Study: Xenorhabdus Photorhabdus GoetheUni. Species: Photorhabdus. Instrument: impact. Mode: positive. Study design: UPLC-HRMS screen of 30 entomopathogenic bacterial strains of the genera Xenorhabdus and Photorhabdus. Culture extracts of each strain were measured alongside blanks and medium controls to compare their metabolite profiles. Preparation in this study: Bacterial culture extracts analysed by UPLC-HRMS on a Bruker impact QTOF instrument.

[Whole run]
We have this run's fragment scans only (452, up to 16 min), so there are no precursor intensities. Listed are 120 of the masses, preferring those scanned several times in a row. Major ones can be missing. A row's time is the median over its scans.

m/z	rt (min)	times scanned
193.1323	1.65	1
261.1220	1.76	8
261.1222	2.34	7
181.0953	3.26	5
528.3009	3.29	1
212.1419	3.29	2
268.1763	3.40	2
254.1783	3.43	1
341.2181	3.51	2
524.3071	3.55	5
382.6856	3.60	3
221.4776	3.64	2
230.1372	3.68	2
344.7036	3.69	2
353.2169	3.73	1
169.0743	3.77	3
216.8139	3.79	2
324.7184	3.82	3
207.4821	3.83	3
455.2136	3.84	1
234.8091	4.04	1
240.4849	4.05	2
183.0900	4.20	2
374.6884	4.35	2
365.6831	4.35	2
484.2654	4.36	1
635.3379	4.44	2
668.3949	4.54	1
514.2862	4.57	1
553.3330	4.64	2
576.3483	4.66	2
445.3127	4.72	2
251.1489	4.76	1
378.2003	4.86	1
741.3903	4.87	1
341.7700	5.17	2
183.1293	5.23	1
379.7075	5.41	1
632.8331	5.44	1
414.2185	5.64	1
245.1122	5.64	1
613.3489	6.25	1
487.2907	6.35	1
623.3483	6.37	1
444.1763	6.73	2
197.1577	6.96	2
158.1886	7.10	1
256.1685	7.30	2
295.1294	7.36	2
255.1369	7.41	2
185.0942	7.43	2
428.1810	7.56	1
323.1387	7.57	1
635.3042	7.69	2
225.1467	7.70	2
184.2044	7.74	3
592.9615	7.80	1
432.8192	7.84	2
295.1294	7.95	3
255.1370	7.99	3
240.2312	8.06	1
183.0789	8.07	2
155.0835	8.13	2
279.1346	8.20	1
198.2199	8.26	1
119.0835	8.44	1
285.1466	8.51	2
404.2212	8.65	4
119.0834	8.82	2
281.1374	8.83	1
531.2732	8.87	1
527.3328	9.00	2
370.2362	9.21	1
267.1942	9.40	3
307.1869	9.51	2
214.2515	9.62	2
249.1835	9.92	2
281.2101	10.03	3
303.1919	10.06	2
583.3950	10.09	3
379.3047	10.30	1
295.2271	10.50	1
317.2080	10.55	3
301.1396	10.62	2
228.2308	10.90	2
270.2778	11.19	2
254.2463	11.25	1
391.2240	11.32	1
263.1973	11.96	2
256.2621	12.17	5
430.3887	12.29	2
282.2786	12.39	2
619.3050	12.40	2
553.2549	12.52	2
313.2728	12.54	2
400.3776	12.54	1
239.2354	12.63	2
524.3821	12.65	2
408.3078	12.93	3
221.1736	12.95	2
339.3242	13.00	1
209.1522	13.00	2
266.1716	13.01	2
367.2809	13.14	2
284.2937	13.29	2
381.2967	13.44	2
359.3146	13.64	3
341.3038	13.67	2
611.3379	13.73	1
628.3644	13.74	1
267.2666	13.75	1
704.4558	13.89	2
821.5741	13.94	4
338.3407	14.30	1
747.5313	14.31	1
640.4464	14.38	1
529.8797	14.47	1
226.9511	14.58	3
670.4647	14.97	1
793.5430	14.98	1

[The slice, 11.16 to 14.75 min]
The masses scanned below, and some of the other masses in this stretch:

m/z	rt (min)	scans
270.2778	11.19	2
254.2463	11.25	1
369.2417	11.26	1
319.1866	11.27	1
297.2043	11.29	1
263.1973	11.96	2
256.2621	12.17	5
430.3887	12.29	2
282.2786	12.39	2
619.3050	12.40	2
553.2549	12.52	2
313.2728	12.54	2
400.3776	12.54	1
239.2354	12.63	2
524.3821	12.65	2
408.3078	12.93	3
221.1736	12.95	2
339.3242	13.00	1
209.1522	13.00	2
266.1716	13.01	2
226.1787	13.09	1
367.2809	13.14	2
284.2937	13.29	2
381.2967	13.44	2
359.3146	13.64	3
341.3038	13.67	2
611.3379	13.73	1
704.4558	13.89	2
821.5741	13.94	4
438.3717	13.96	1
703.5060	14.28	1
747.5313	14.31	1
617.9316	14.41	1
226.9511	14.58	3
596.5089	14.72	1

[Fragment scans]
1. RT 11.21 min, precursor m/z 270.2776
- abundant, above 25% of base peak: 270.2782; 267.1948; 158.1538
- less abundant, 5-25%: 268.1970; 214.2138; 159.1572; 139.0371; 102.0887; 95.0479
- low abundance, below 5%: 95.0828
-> Ion C17H36NO+, likely [M+H]+ of C17H35NO; structure open. Confidence 0.94.
Possible structures for C17H35NO [M+H]+ (probability): N-octylnonanamide, CCCCCCCCNC(=O)CCCCCCCC 24% | N-(2-ethylhexyl)-3,5,5-trimethylhexanamide, CCCCC(CC)CNC(=O)CC(C)CC(C)(C)C 4% | 7-methyl-N-octyloctanamide, CCCCCCCCNC(=O)CCCCCC(C)C 3% | none of these 69%
Peak assignments: 270.2782 precursor | 214.2138 C13H28NO+ (C4H8 lost) | 158.1538 C9H20NO+ (C8H16 lost) | 102.0887 C5H12NO+ (C12H24 lost) | 95.0828 C7H11+

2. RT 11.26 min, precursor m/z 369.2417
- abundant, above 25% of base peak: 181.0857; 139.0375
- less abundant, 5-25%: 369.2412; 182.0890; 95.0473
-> Tentative formulas, best first: C22H34NaO3+ 0.13. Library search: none.

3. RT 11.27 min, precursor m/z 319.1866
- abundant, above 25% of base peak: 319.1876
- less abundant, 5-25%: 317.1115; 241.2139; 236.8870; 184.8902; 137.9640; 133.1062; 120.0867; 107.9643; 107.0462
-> Ion formula probably C17H28NaO4+. This ion alone may not settle the call.

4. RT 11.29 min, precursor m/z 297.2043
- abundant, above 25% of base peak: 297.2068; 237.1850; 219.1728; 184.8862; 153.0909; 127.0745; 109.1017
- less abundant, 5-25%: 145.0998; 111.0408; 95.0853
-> Ion formula probably C17H29O4+. Confidence 0.78.
Peak assignments: 237.1850 C15H25O2+ (C2H4O2 lost) | 219.1728 C15H23O+ (C2H6O3 lost) | 153.0909 C9H13O2+ (C8H16O2 lost) | 145.0998 C11H13+ | 127.0745 C7H11O2+ (C10H18O2 lost) | 109.1017 C8H13+ (C9H16O4 lost) | 95.0853 C7H11+

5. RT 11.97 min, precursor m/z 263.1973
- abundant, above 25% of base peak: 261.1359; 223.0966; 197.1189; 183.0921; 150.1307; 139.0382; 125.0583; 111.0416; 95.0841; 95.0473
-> Formula: undetermined. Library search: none.

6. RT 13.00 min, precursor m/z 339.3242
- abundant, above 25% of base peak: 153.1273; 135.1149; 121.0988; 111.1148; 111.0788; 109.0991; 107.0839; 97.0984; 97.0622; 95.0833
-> Ion C22H43O2+, likely [M+H]+ of C22H42O2; structure open. Confidence 0.84.
Peak assignments: 153.1273 C10H17O+ (C12H26O lost) | 135.1149 C10H15+ | 121.0988 C9H13+ | 111.1148 C8H15+ | 111.0788 C7H11O+ | 109.0991 C8H13+ | 107.0839 C8H11+ | 97.0984 C7H13+ | 97.0622 C6H9O+ | 95.0833 C7H11+

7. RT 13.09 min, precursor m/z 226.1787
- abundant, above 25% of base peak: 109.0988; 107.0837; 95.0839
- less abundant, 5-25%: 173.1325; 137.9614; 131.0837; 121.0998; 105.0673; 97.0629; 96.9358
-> The ion is C13H24NO2+. Confidence 0.99.
Peak assignments: 173.1325 C13H17+ (2 H2O + NH3 lost) | 131.0837 C10H11+ | 121.0998 C9H13+ (C4H11NO2 lost) | 109.0988 C8H13+ (C5H11NO2 lost) | 107.0837 C8H11+ (C5H13NO2 lost) | 105.0673 C8H9+ | 97.0629 C6H9O+ (C7H15NO lost) | 95.0839 C7H11+ (C6H13NO2 lost)

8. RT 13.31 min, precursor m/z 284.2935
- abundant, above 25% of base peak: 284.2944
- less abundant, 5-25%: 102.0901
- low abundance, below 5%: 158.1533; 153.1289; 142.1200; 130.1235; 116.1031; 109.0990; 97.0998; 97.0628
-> The ion is C18H38NO+. Confidence 0.96.
Possible structures for C18H37NO [M+H]+ (probability): Dodecanamide, N-hexyl-, CCCCCCCCCCCC(=O)NCCCCCC 14% | N-tridecylpentanamide, CCCCCCCCCCCCCNC(=O)CCCC 5% | none of these 81%
Peak assignments: 284.2944 precursor | 158.1533 C9H20NO+ (C9H18 lost) | 142.1200 C8H16NO+ (C10H22 lost) | 109.0990 C8H13+ | 102.0901 C5H12NO+ (C13H26 lost) | 97.0998 C7H13+ (C11H25NO lost) | 97.0628 C6H9O+

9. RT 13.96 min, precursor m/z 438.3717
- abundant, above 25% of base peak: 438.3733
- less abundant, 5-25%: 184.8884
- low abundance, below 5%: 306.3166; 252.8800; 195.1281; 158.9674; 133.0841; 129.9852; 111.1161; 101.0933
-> Ion formula probably C23H52NO6+. This spectrum alone may not be enough to confirm it.

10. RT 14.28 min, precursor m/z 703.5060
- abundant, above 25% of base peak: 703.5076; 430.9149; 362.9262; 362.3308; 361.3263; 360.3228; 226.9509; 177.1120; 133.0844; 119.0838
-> Formula: undetermined. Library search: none.

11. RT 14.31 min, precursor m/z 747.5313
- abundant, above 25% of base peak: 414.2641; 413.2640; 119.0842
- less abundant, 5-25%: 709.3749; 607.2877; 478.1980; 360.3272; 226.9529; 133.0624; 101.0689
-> Low-mass fragments fit 101.0689 C4H9N2O+. Formula: undetermined. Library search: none.

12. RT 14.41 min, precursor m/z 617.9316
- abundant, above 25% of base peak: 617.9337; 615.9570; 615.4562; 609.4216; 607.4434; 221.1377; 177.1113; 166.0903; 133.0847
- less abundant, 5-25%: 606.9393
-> Formula: undetermined. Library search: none.

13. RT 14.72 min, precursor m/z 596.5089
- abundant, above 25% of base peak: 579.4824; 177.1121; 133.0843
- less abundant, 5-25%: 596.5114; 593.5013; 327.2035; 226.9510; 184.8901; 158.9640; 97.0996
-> Ion C32H70NO8+, likely [M+NH4]+ of C32H66O8; structure open. Confidence 0.92.
Possible structures for C32H66O8 [M+NH4]+ (probability): CCCCCCCCCCCCCCCCCCOCCOCCOCCOCCOCCOCCOCCO 52% | none of these 48%
Peak assignments: 579.4824 C32H67O8+ (NH3 lost) | 97.0996 C7H13+

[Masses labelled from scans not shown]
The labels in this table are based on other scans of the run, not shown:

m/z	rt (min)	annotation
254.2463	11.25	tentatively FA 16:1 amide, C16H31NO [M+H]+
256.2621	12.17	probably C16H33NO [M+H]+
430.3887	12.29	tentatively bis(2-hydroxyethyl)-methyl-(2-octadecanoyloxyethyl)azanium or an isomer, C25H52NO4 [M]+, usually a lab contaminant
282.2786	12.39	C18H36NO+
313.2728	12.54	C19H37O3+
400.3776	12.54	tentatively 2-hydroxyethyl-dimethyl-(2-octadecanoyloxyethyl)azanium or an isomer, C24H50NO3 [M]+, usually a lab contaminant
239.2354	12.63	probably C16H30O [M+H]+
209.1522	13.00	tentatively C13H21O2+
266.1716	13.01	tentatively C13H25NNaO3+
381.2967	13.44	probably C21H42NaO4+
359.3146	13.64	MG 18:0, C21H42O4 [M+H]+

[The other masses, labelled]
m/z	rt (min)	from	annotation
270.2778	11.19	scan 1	probably C17H35NO [M+H]+
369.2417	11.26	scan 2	not assigned
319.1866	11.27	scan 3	tentatively C17H28NaO4+
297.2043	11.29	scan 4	tentatively C17H29O4+
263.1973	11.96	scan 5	not assigned
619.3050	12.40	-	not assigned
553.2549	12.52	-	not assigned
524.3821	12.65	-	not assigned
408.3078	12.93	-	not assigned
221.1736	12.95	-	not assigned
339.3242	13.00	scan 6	probably C22H42O2 [M+H]+
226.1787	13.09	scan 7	C13H24NO2+
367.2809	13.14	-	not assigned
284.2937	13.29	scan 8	C18H38NO+
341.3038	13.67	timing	probably [M+H-H2O]+ of the molecule that gives 359.3146 (MG 18:0)
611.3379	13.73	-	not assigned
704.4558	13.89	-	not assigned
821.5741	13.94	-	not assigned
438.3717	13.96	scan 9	tentatively C23H52NO6+
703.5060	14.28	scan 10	not assigned
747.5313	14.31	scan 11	not assigned
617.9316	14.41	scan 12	not assigned
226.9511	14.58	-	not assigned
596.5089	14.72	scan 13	probably C32H66O8 [M+NH4]+

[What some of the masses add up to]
- At 13.64 min, 2 masses probably come from one molecule, MG 18:0 (C21H42O4): 359.3146 [M+H]+ and 341.3038 [M+H-H2O]+.